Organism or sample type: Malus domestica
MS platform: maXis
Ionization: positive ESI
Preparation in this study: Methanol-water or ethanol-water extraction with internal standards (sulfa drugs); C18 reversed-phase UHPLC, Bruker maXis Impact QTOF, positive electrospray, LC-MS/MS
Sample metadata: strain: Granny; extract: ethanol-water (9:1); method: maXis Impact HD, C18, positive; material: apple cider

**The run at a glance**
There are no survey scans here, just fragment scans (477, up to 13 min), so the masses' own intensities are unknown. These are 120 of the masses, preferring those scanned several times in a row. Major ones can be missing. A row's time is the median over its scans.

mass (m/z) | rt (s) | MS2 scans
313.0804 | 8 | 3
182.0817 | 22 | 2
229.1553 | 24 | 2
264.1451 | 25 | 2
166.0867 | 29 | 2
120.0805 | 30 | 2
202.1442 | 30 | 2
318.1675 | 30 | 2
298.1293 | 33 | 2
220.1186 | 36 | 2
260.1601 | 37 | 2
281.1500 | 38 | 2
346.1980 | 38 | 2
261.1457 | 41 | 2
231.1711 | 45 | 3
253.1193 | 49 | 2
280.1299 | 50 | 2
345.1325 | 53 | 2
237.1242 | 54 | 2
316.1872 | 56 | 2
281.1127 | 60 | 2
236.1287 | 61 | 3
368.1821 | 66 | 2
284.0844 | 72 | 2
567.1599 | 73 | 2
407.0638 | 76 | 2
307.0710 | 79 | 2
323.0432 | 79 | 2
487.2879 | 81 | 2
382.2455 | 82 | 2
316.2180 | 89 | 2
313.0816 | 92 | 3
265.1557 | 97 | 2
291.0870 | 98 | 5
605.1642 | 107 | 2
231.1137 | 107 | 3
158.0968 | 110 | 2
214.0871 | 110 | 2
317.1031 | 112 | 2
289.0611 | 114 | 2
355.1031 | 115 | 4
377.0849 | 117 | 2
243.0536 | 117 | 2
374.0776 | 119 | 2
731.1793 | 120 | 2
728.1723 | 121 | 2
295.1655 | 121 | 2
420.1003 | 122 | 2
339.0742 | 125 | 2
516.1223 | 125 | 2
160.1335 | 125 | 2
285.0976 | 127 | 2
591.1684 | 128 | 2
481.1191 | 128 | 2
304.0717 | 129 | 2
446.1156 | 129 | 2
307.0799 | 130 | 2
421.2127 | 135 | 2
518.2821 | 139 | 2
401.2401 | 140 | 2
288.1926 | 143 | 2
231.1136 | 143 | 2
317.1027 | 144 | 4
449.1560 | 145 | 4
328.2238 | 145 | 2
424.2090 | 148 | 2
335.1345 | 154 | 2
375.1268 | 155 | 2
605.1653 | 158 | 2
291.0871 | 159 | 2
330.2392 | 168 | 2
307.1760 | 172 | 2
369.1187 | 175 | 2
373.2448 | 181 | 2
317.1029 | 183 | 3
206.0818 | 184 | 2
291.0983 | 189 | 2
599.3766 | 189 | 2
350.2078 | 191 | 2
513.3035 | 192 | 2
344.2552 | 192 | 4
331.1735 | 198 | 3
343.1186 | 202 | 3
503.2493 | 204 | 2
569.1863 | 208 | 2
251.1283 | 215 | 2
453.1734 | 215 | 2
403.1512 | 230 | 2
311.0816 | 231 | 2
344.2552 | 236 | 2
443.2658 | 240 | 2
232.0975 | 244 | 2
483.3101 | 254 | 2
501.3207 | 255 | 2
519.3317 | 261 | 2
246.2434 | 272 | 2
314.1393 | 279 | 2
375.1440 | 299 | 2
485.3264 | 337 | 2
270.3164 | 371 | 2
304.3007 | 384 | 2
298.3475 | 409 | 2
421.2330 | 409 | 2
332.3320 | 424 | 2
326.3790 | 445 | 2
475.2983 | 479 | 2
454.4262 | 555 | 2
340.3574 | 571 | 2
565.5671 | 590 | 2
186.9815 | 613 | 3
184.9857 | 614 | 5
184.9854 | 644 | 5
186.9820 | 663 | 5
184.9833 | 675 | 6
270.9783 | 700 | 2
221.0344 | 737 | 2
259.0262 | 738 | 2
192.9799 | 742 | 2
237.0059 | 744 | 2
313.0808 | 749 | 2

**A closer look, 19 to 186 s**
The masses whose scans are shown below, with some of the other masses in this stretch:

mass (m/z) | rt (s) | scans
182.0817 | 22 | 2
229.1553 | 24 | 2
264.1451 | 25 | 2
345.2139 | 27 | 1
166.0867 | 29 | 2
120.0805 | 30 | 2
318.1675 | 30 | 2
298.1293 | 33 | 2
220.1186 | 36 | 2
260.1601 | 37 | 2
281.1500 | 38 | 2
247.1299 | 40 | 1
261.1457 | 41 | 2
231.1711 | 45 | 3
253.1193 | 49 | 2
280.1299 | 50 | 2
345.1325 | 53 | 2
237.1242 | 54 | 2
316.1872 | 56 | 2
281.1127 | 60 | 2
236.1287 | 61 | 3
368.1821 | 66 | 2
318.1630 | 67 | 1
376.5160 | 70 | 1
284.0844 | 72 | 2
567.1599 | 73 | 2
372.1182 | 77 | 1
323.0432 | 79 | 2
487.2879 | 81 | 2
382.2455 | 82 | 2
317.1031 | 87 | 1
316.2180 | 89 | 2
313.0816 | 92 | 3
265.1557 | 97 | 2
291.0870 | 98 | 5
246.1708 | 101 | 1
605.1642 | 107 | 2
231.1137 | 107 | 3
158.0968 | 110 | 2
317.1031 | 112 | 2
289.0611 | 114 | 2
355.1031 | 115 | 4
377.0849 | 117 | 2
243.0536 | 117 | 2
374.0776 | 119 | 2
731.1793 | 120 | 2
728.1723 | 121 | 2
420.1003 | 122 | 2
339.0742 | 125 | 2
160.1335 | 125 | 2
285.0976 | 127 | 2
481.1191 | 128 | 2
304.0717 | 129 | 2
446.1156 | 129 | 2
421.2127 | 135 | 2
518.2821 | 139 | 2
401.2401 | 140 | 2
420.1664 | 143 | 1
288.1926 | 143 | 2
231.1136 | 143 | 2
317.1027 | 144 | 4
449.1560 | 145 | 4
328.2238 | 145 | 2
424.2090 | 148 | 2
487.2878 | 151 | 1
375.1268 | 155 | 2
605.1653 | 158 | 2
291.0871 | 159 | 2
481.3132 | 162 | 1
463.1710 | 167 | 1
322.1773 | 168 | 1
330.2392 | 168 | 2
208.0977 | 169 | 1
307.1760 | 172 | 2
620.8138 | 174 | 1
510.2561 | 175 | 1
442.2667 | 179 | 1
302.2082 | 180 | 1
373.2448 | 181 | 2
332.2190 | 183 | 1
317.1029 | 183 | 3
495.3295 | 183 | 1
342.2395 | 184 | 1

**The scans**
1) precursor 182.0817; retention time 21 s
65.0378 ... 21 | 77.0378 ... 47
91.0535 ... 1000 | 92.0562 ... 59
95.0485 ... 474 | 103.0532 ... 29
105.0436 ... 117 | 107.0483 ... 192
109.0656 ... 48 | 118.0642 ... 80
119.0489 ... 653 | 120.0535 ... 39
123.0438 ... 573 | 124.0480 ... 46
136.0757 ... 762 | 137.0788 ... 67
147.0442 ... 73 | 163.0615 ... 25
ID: [M+H]+ of Tyrosine (C9H11NO3); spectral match. NC(Cc1ccc(O)cc1)C(=O)O. Belongs to Organic acids and derivatives / Carboxylic acids and derivatives.
Fragment ions: m/z 65.0378 C5H5+; m/z 77.0378 C6H5+ phenyl; m/z 91.0535 C7H7+ benzyl/tropylium; m/z 95.0485 C6H7O+; m/z 103.0532 C8H7+; m/z 107.0483 C7H7O+ hydroxybenzyl; m/z 109.0656 C7H9O+; m/z 118.0642 C8H8N+; m/z 119.0489 C8H7O+; m/z 123.0438 C7H7O2+; m/z 136.0757 C8H10NO+ tyrosine immonium; m/z 147.0442 C9H7O2+

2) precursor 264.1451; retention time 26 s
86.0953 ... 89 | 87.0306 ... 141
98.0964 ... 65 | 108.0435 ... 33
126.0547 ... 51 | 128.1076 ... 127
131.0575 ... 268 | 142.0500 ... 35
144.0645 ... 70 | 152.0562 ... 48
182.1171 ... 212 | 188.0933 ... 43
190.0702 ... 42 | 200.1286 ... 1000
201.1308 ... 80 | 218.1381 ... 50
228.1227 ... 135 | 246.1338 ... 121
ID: C11H22NO6+; most likely C11H21NO6 as [M+H]+. No structure assigned.
Ranked candidates for C11H21NO6 [M+H]+: CC(C)CC(NCC(=O)C(O)C(O)CO)C(=O)O, p=19%; CC(C)CC(NCC1(O)OCC(O)C1O)C(=O)O (in silico), p=16%; none of these, p=65%
Fragment ions: m/z 98.0964 C6H12N+; m/z 126.0547 C6H8NO2+; m/z 128.1076 C7H14NO+; m/z 144.0645 C6H10NO3+; m/z 182.1171 C10H16NO2+; m/z 190.0702 C7H12NO5+; m/z 200.1286 C10H18NO3+; m/z 218.1381 C10H20NO4+; m/z 228.1227 C11H18NO4+; m/z 246.1338 C11H20NO5+

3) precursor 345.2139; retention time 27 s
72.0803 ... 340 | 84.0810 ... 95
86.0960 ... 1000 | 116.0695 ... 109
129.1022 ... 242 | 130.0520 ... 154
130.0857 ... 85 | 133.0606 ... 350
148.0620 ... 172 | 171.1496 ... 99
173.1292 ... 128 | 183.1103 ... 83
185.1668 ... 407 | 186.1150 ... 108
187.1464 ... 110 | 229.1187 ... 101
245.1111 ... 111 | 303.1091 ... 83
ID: C15H29N4O5+; most likely C15H28N4O5 as [M+H]+. No structure assigned. Class: Polypeptides.
Fragment ions: m/z 72.0803 C4H10N+; m/z 84.0810 C5H10N+; m/z 86.0960 C5H12N+; m/z 129.1022 C6H13N2O+; m/z 130.0520 C8H6N2+•; m/z 130.0857 C6H12NO2+; m/z 133.0606 C4H9N2O3+; m/z 148.0620 C8H8N2O+•; m/z 171.1496 C9H19N2O+; m/z 173.1292 C8H17N2O2+; m/z 186.1150 C12H14N2+•; m/z 229.1187 C10H17N2O4+

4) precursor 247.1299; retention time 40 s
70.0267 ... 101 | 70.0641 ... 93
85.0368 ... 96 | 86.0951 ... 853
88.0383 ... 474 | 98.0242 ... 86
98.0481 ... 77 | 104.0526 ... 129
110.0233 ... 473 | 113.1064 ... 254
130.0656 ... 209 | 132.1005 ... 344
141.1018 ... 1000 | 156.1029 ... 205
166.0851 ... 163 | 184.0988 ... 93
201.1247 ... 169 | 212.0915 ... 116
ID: Losses from the precursor: H2O + NH3 to 212.0915, CH2O2 to 201.1247. Small ions: 98.0242 C4H4NO2+. No formula scored well. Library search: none.

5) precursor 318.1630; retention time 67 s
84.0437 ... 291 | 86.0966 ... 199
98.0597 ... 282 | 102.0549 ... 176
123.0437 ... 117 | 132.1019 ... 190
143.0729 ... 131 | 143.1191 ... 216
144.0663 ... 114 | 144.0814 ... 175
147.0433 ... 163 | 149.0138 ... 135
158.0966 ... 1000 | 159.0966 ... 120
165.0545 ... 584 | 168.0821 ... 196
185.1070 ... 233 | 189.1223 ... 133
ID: Small ions: 158.0966 C11H12N+, 132.1019 C6H14NO2+, 102.0549 C4H8NO2+, 86.0966 C5H12N+, 84.0437 C4H6NO+. Often a marker: 86.0966 (leucine or isoleucine immonium), 84.0437 (glutamate or glutamine fragment); isomers are possible. No formula scored well. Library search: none.

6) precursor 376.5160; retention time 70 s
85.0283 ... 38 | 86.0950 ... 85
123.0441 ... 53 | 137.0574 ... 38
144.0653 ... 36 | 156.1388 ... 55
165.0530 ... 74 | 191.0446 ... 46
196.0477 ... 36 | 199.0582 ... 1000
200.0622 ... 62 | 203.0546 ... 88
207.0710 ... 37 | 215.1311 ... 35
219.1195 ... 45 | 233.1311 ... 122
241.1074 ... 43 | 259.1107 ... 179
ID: Small ions: 156.1388 C9H18NO+, 123.0441 C7H7O2+. No formula scored well. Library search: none.

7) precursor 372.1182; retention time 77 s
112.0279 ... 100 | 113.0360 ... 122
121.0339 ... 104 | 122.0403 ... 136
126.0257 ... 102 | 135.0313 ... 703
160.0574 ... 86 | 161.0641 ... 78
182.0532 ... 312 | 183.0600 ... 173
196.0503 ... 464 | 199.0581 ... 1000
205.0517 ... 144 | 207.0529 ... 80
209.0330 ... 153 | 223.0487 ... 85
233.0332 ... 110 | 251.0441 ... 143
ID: No formula scored well. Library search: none.

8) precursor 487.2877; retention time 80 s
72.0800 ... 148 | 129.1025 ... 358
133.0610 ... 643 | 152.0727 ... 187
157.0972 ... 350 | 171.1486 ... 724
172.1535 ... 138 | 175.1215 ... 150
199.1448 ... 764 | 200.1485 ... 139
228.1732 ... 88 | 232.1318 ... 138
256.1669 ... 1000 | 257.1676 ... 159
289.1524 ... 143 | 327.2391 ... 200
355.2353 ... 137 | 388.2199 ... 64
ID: C21H39N6O7+; most likely C21H38N6O7 as [M+H]+. No structure assigned.
Ranked candidates for C21H38N6O7 [M+H]+: CC(C)C(N)C(=O)NC(C(=O)NCC(=O)NC(C(=O)NC(CC(N)=O)C(=O)O)C(C)C)C(C)C (in silico), p=15%; CC(C)C(N)C(=O)NCC(=O)NC(C(=O)NC(C(=O)NC(CC(N)=O)C(=O)O)C(C)C)C(C)C (in silico), p=7%; none of these, p=78%
Fragment ions: m/z 72.0800 C4H10N+; m/z 129.1025 C6H13N2O+; m/z 133.0610 C4H9N2O3+; m/z 157.0972 C7H13N2O2+; m/z 171.1486 C9H19N2O+; m/z 199.1448 C10H19N2O2+; m/z 232.1318 C12H16N4O+•; m/z 327.2391 C16H31N4O3+

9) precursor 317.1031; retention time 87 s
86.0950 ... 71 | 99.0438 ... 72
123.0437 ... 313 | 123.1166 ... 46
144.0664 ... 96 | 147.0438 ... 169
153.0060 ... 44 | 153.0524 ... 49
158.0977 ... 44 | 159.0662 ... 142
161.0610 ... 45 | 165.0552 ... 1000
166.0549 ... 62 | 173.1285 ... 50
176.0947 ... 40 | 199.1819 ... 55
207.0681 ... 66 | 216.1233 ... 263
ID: C17H17O6+; most likely C17H16O6 as [M+H]+. No structure assigned.
Fragment ions: m/z 99.0438 C5H7O2+; m/z 123.0437 C7H7O2+; m/z 147.0438 C9H7O2+; m/z 165.0552 C9H9O3+

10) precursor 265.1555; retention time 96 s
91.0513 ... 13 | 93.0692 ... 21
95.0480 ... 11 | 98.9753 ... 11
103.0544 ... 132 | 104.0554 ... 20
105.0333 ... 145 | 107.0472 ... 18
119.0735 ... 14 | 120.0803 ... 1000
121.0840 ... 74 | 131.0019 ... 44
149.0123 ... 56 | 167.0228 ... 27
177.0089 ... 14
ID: C14H21N2O3+; most likely C14H20N2O3 as [M+H]+. No structure assigned. Class: Carboxylic acids and derivatives.
Fragment ions: m/z 103.0544 C8H7+; m/z 105.0333 C7H5O+; m/z 120.0803 C8H10N+

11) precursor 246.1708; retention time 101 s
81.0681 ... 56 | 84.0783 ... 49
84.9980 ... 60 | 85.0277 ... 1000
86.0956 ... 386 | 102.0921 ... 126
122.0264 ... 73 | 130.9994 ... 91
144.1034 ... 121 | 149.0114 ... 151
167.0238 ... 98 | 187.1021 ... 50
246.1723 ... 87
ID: Composition C12H24NO4+; not identified further.
Fragment ions: m/z 85.0277 C4H5O2+; m/z 86.0956 C5H12N+; m/z 102.0921 C5H12NO+; m/z 246.1723 precursor

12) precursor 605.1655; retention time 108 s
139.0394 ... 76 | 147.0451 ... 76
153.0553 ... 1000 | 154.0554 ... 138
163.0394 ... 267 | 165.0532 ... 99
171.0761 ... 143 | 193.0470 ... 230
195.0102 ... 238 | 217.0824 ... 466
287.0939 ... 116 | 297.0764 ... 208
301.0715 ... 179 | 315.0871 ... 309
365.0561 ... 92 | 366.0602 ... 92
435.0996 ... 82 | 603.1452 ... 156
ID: C32H29O12+; most likely C32H28O12 as [M+H]+. No structure assigned. A better scan would help confirm this.
Fragment ions: m/z 139.0394 C7H7O3+; m/z 153.0553 C8H9O3+; m/z 163.0394 C9H7O3+; m/z 297.0764 C17H13O5+; m/z 301.0715 C16H13O6+; m/z 315.0871 C17H15O6+

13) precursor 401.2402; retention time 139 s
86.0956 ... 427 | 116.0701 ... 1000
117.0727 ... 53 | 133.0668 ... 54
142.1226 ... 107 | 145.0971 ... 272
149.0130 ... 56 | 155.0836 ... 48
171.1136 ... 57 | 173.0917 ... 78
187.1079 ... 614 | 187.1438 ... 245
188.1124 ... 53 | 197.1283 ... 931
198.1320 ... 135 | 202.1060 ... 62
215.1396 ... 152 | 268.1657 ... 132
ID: C18H33N4O6+; most likely C18H32N4O6 as [M+H]+. No structure assigned. Class: Polypeptides.
Ranked candidates for C18H32N4O6 [M+H]+: CC(C)CC(N)C(=O)NC(C(=O)NC(C)C(=O)N1CCCC1C(=O)O)C(C)O (in silico), p=13%; CCC(C)C(N)C(=O)NC(C(=O)NC(C)C(=O)N1CCCC1C(=O)O)C(C)O (in silico), p=6%; none of these, p=81%
Fragment ions: m/z 86.0956 C5H12N+; m/z 116.0701 C5H10NO2+; m/z 142.1226 C8H16NO+; m/z 145.0971 C6H13N2O2+; m/z 171.1136 C8H15N2O2+; m/z 173.0917 C7H13N2O3+; m/z 187.1079 C8H15N2O3+; m/z 187.1438 C9H19N2O2+; m/z 197.1283 C10H17N2O2+; m/z 215.1396 C10H19N2O3+; m/z 268.1657 C13H22N3O3+

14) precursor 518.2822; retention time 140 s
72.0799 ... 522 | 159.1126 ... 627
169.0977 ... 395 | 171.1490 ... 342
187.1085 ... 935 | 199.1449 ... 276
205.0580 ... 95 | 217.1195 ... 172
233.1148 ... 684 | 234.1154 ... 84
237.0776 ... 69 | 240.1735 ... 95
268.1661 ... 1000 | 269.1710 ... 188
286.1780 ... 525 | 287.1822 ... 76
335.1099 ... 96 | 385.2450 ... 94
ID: C22H40N5O9+; most likely C22H39N5O9 as [M+H]+. No structure assigned.
Ranked candidates for C22H39N5O9 [M+H]+: CC(C)C(N)C(=O)NC(CO)C(=O)NC(C(=O)NC(C(=O)NC(CC(=O)O)C(=O)O)C(C)C)C(C)C (in silico), p=11%; CC(C)C(NC(=O)C(N)CO)C(=O)NC(C(=O)NC(C(=O)NC(CC(=O)O)C(=O)O)C(C)C)C(C)C (in silico), p=5%; none of these, p=84%
Fragment ions: m/z 72.0799 C4H10N+; m/z 159.1126 C7H15N2O2+; m/z 169.0977 C8H13N2O2+; m/z 171.1490 C9H19N2O+; m/z 187.1085 C8H15N2O3+; m/z 199.1449 C10H19N2O2+; m/z 233.1148 C12H15N3O2+•; m/z 237.0776 C13H9N4O+; m/z 240.1735 C17H22N+; m/z 268.1661 C13H22N3O3+; m/z 385.2450 C18H33N4O5+

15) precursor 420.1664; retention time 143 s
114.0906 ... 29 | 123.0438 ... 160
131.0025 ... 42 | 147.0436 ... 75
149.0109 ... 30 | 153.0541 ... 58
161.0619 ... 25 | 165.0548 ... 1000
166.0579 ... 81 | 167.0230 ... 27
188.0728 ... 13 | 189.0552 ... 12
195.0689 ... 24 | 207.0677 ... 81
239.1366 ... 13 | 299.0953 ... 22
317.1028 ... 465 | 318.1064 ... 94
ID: Composition C21H26NO8+; not identified further.
Fragment ions: m/z 123.0438 C7H7O2+; m/z 147.0436 C9H7O2+; m/z 153.0541 C8H9O3+; m/z 165.0548 C9H9O3+; m/z 317.1028 C17H17O6+

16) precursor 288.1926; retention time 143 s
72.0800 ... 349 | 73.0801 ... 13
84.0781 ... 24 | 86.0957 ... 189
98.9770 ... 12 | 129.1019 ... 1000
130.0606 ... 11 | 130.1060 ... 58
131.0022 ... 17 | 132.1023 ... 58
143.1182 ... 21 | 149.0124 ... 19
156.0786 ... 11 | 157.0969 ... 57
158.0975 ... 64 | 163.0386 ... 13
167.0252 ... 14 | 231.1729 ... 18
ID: C13H26N3O4+; most likely C13H25N3O4 as [M+H]+. No structure assigned.
Ranked candidates for C13H25N3O4 [M+H]+: Gly-Val-Leu, CC(C)CC(NC(=O)C(NC(=O)CN)C(C)C)C(=O)O, p=32%; Gly-Val-Ile, CCC(C)C(NC(=O)C(NC(=O)CN)C(C)C)C(=O)O, p=7%; none of these, p=61%
Fragment ions: m/z 72.0800 C4H10N+; m/z 86.0957 C5H12N+; m/z 129.1019 C6H13N2O+; m/z 132.1023 C6H14NO2+; m/z 157.0969 C7H13N2O2+

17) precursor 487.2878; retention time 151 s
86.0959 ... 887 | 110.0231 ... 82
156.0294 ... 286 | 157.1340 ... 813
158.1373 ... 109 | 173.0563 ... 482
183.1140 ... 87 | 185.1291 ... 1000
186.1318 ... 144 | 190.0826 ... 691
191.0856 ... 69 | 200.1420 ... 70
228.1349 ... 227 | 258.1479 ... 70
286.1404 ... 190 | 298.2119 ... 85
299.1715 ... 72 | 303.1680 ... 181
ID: C21H39N6O7+; most likely C21H38N6O7 as [M+H]+. No structure assigned. Class: Polypeptides.
Fragment ions: m/z 86.0959 C5H12N+; m/z 110.0231 C5H4NO2+; m/z 157.1340 C8H17N2O+; m/z 185.1291 C9H17N2O2+; m/z 190.0826 C6H12N3O4+; m/z 228.1349 C10H18N3O3+; m/z 258.1479 C16H20NO2+; m/z 298.2119 C15H28N3O3+; m/z 299.1715 C13H23N4O4+

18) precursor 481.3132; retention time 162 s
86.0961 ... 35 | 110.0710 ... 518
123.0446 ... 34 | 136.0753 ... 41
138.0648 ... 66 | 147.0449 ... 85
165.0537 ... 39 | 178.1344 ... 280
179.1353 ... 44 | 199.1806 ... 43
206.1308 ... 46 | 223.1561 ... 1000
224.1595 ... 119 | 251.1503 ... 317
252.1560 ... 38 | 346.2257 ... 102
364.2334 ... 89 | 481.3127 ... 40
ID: C23H41N6O5+; most likely C23H40N6O5 as [M+H]+. No structure assigned. Class: Polypeptides.
Ranked candidates for C23H40N6O5 [M+H]+: CC(C)CC(NC(=O)C(N)Cc1cnc[nH]1)C(=O)NC(CC(C)C)C(=O)NC(C(=O)O)C(C)C (in silico), p=6%; CCC(C)C(NC(=O)C(N)Cc1cnc[nH]1)C(=O)NC(CC(C)C)C(=O)NC(C(=O)O)C(C)C (in silico), p=4%; none of these, p=90%
Fragment ions: m/z 110.0710 C5H8N3+; m/z 136.0753 C8H10NO+; m/z 178.1344 C10H16N3+; m/z 199.1806 C11H23N2O+; m/z 223.1561 C13H21NO2+•; m/z 251.1503 C12H19N4O2+; m/z 346.2257 C20H30N2O3+•; m/z 364.2334 C18H30N5O3+; m/z 481.3127 precursor

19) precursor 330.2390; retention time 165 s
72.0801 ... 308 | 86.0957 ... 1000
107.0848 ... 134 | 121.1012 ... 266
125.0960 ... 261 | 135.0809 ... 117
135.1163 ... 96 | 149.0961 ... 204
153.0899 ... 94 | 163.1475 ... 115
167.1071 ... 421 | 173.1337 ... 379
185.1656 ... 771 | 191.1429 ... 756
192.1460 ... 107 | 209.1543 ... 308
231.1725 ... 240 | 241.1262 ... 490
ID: C16H32N3O4+; most likely C16H31N3O4 as [M+H]+. No structure assigned.
Ranked candidates for C16H31N3O4 [M+H]+: Leu-Val-Val, CC(C)CC(N)C(=O)NC(C(=O)NC(C(=O)O)C(C)C)C(C)C, p=11%; none of these, p=89%
Fragment ions: m/z 72.0801 C4H10N+; m/z 86.0957 C5H12N+; m/z 107.0848 C8H11+; m/z 121.1012 C9H13+; m/z 125.0960 C8H13O+; m/z 135.0809 C9H11O+; m/z 135.1163 C10H15+; m/z 149.0961 C10H13O+; m/z 163.1475 C12H19+; m/z 167.1071 C10H15O2+; m/z 185.1656 C10H21N2O+; m/z 191.1429 C13H19O+; m/z 209.1543 C13H21O2+; m/z 231.1725 C14H21N3+•

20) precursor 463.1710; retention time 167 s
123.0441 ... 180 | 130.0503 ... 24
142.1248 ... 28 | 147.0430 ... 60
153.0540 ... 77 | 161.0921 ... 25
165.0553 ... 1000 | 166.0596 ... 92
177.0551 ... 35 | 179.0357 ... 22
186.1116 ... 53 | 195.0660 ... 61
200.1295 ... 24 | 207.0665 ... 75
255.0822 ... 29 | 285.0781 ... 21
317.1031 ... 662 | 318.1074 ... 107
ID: Small ions: 123.0441 C7H7O2+. No formula scored well. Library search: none.

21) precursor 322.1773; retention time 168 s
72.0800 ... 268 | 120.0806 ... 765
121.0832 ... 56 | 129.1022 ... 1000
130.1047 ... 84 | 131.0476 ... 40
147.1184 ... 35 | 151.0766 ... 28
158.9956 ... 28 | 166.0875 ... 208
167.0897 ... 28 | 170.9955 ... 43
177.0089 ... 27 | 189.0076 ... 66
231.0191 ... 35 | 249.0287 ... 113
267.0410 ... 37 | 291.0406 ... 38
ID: C16H24N3O4+; most likely C16H23N3O4 as [M+H]+. No structure assigned.
Fragment ions: m/z 72.0800 C4H10N+; m/z 120.0806 C8H10N+; m/z 129.1022 C6H13N2O+

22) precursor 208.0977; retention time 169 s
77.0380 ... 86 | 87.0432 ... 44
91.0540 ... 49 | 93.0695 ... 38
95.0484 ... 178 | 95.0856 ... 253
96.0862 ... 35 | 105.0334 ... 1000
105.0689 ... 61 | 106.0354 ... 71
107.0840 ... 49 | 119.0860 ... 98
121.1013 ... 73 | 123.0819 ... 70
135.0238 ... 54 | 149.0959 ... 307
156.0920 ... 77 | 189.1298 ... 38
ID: Composition C11H14NO3+; not identified further.
Fragment ions: m/z 77.0380 C6H5+; m/z 87.0432 C4H7O2+; m/z 91.0540 C7H7+; m/z 95.0484 C6H7O+; m/z 95.0856 C7H11+; m/z 105.0334 C7H5O+; m/z 105.0689 C8H9+; m/z 119.0860 C9H11+; m/z 121.1013 C9H13+; m/z 149.0959 C10H13O+

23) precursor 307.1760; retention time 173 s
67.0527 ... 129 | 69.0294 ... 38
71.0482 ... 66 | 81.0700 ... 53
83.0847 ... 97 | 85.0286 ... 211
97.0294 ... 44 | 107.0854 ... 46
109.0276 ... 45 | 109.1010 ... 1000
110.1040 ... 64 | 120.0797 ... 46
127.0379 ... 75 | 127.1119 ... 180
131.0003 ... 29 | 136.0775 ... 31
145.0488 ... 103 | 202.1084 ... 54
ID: Composition C14H27O7+; not identified further.
Fragment ions: m/z 71.0482 C4H7O+; m/z 81.0700 C6H9+; m/z 83.0847 C6H11+; m/z 85.0286 C4H5O2+; m/z 107.0854 C8H11+; m/z 109.0276 C6H5O2+; m/z 109.1010 C8H13+; m/z 127.0379 C6H7O3+; m/z 127.1119 C8H15O+; m/z 145.0488 C6H9O4+

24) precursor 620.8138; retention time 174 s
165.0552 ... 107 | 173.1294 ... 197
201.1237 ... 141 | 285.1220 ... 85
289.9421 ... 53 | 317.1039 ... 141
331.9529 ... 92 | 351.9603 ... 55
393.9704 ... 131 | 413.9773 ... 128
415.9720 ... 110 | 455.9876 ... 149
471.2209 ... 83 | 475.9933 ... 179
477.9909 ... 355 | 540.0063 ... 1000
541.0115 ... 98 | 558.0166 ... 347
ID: Likely inorganic or metal-containing ion.

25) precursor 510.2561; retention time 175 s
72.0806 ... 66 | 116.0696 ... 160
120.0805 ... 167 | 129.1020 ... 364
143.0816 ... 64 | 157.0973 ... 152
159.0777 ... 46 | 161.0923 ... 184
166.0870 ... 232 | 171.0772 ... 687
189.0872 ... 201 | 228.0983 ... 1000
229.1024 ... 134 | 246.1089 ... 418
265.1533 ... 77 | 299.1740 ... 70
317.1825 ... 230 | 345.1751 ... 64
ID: C23H36N5O8+; most likely C23H35N5O8 as [M+H]+. No structure assigned.
Ranked candidates for C23H35N5O8 [M+H]+: CC(C)C(NC(=O)CNC(=O)C(NC(=O)C(N)CO)C(C)O)C(=O)NC(Cc1ccccc1)C(=O)O (in silico), p=15%; none of these, p=85%
Fragment ions: m/z 72.0806 C4H10N+; m/z 116.0696 C5H10NO2+; m/z 120.0805 C8H10N+; m/z 129.1020 C6H13N2O+; m/z 143.0816 C6H11N2O2+; m/z 157.0973 C7H13N2O2+; m/z 161.0923 C6H13N2O3+; m/z 166.0870 C9H12NO2+; m/z 171.0772 C7H11N2O3+; m/z 189.0872 C7H13N2O4+; m/z 228.0983 C9H14N3O4+; m/z 246.1089 C9H16N3O5+; m/z 317.1825 C13H25N4O5+; m/z 345.1751 C14H25N4O6+

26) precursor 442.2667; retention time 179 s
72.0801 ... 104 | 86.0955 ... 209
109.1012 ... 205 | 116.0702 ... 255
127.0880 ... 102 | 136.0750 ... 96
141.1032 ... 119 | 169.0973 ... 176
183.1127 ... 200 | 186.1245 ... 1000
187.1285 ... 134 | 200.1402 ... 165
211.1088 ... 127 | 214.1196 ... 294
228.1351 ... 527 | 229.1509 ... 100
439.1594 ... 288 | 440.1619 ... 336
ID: C20H36N5O6+; most likely C20H35N5O6 as [M+H]+. No structure assigned.
Fragment ions: m/z 72.0801 C4H10N+; m/z 86.0955 C5H12N+; m/z 109.1012 C8H13+; m/z 116.0702 C5H10NO2+; m/z 136.0750 C8H10NO+; m/z 169.0973 C8H13N2O2+; m/z 183.1127 C9H15N2O2+

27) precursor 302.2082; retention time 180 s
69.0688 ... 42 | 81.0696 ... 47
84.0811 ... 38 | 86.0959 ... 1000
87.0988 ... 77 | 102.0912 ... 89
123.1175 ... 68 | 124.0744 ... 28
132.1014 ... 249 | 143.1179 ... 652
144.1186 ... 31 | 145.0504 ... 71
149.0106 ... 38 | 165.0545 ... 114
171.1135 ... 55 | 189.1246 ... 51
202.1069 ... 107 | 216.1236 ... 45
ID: C14H28N3O4+; most likely C14H27N3O4 as [M+H]+. No structure assigned.
Fragment ions: m/z 69.0688 C5H9+; m/z 81.0696 C6H9+; m/z 86.0959 C5H12N+; m/z 102.0912 C5H12NO+; m/z 123.1175 C9H15+; m/z 132.1014 C6H14NO2+; m/z 143.1179 C7H15N2O+; m/z 145.0504 C6H9O4+; m/z 165.0545 C9H9O3+; m/z 171.1135 C8H15N2O2+; m/z 202.1069 C9H16NO4+; m/z 216.1236 C10H18NO4+

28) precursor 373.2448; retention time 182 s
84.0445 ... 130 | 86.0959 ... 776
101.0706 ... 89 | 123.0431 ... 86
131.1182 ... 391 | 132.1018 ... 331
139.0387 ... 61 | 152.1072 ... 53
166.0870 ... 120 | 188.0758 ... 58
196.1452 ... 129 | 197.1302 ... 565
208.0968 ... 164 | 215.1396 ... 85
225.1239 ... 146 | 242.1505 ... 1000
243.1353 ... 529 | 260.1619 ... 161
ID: C17H33N4O5+; most likely C17H32N4O5 as [M+H]+. No structure assigned.
Fragment ions: m/z 84.0445 C4H6NO+; m/z 86.0959 C5H12N+; m/z 101.0706 C4H9N2O+; m/z 123.0431 C7H7O2+; m/z 131.1182 C6H15N2O+; m/z 132.1018 C6H14NO2+; m/z 139.0387 C7H7O3+; m/z 152.1072 C9H14NO+; m/z 166.0870 C9H12NO2+; m/z 215.1396 C10H19N2O3+; m/z 225.1239 C11H17N2O3+; m/z 242.1505 C11H20N3O3+; m/z 243.1353 C14H17N3O+•

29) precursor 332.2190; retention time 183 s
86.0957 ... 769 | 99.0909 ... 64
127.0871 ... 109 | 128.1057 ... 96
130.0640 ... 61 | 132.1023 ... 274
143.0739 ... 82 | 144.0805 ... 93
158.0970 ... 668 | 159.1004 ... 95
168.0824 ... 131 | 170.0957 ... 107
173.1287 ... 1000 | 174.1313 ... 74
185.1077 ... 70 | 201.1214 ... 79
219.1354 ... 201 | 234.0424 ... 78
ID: Composition C15H30N3O5+; not identified further.
Fragment ions: m/z 86.0957 C5H12N+; m/z 99.0909 C5H11N2+; m/z 127.0871 C6H11N2O+; m/z 130.0640 C9H8N+; m/z 132.1023 C6H14NO2+; m/z 144.0805 C10H10N+; m/z 158.0970 C11H12N+; m/z 170.0957 C12H12N+; m/z 173.1287 C8H17N2O2+; m/z 185.1077 C12H13N2+; m/z 219.1354 C12H17N3O+•

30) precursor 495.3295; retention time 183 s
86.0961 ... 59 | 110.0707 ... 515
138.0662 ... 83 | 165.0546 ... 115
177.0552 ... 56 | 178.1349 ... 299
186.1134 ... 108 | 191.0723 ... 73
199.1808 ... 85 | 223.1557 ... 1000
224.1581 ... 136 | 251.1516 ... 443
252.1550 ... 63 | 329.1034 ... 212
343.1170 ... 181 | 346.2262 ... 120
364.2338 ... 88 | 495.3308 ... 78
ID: C24H43N6O5+; most likely C24H42N6O5 as [M+H]+. No structure assigned.
Fragment ions: m/z 86.0961 C5H12N+; m/z 110.0707 C5H8N3+; m/z 138.0662 C6H8N3O+; m/z 165.0546 C9H9O3+; m/z 177.0552 C10H9O3+; m/z 178.1349 C12H18O+•; m/z 199.1808 C11H23N2O+; m/z 223.1557 C11H19N4O+; m/z 251.1516 C14H21NO3+•; m/z 346.2262 C23H28N3+; m/z 364.2338 C18H30N5O3+; m/z 495.3308 precursor

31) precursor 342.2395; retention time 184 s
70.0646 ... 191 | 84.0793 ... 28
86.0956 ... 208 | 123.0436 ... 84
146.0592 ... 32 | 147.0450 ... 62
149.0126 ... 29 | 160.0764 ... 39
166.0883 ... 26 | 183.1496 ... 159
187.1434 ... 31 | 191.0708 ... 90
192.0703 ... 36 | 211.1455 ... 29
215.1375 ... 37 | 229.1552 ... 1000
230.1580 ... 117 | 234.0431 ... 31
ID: diprotin A, CCC(C)C(N)C(=O)N1CCCC1C(=O)NC(C(=O)O)C(C)CC or a close isomer (C17H31N3O4, [M+H]+). Class: Carboxylic acids and derivatives.
Ranked candidates for C17H31N3O4 [M+H]+: diprotin A, CCC(C)C(N)C(=O)N1CCCC1C(=O)NC(C(=O)O)C(C)CC, p=15%; Leu-Pro-Ile, CCC(C)C(NC(=O)C1CCCN1C(=O)C(N)CC(C)C)C(=O)O, p=4%; Ile-Pro-Leu, CCC(C)C(N)C(=O)N1CCCC1C(=O)NC(CC(C)C)C(=O)O, p=4%; none of these, p=77%
Fragment ions: m/z 70.0646 C4H8N+; m/z 86.0956 C5H12N+; m/z 123.0436 C7H7O2+; m/z 183.1496 C10H19N2O+; m/z 229.1552 C11H21N2O3+

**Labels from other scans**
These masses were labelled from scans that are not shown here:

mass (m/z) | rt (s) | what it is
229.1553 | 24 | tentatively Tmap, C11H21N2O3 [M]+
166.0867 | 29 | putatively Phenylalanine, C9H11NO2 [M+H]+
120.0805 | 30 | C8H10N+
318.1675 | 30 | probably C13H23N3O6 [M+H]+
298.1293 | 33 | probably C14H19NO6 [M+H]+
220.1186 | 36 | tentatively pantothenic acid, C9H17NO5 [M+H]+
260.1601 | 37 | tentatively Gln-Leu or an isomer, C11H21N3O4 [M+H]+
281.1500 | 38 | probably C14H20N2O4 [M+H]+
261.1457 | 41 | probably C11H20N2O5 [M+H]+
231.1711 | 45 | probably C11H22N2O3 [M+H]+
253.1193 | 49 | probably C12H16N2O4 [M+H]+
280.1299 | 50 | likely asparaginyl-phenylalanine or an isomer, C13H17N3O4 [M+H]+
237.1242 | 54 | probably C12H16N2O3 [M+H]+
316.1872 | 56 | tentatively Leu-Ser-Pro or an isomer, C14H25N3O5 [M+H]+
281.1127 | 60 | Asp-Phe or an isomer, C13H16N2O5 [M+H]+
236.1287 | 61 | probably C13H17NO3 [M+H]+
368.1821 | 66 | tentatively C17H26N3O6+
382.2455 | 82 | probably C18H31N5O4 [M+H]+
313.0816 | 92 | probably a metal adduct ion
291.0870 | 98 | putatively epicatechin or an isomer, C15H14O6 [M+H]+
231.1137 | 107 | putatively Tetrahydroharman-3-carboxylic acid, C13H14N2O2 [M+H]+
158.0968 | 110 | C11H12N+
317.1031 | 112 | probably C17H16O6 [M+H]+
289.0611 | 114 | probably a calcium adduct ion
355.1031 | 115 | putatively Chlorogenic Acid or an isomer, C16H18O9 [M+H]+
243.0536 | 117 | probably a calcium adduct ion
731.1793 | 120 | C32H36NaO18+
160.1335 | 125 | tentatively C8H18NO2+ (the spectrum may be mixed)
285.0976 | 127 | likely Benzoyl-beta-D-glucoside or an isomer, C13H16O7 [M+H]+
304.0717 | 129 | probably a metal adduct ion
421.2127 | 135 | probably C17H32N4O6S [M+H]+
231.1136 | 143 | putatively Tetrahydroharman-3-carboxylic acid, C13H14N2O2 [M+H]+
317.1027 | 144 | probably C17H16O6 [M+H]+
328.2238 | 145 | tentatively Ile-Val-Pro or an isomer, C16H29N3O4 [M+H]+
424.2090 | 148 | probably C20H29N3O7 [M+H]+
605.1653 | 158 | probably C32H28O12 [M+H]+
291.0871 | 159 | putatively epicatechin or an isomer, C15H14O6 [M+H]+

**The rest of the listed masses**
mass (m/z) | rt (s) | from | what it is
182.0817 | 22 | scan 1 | putatively Tyrosine, C9H11NO3 [M+H]+
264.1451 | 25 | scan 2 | probably C11H21NO6 [M+H]+
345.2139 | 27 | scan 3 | probably C15H28N4O5 [M+H]+
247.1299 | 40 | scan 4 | no label
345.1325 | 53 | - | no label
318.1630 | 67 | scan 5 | no label
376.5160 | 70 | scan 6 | no label
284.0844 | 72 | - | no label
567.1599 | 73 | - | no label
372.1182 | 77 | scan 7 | no label
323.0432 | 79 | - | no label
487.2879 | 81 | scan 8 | probably C21H38N6O7 [M+H]+
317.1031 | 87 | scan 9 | probably C17H16O6 [M+H]+
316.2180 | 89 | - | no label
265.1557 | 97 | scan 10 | probably C14H20N2O3 [M+H]+
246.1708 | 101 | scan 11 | C12H24NO4+
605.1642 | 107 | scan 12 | probably C32H28O12 [M+H]+
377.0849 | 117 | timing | probably [M+Na]+ of the molecule that gives 355.1031 (putatively Chlorogenic Acid or an isomer)
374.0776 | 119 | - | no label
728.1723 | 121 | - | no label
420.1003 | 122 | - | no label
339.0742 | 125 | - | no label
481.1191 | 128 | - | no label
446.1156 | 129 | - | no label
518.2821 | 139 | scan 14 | probably C22H39N5O9 [M+H]+
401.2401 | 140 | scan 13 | probably C18H32N4O6 [M+H]+
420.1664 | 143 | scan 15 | C21H26NO8+
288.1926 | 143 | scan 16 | probably C13H25N3O4 [M+H]+
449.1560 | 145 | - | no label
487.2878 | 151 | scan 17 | probably C21H38N6O7 [M+H]+
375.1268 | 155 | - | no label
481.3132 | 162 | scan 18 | probably C23H40N6O5 [M+H]+
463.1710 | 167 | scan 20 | no label
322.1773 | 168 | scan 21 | probably C16H23N3O4 [M+H]+
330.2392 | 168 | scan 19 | probably C16H31N3O4 [M+H]+
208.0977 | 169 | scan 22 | C11H14NO3+
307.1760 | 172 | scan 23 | C14H27O7+
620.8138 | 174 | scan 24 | probably an inorganic or metal-containing ion
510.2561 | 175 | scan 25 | probably C23H35N5O8 [M+H]+
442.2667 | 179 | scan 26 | probably C20H35N5O6 [M+H]+
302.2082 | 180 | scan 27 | probably C14H27N3O4 [M+H]+
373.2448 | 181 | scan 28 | probably C17H32N4O5 [M+H]+
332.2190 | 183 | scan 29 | C15H30N3O5+
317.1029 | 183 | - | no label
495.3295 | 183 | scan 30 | probably C24H42N6O5 [M+H]+
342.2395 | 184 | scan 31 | diprotin A or an isomer, C17H31N3O4 [M+H]+

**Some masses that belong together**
- At 115 s, 2 masses probably come from one molecule, putatively Chlorogenic Acid or an isomer (C16H18O9): 355.1031 [M+H]+ and 377.0849 [M+Na]+.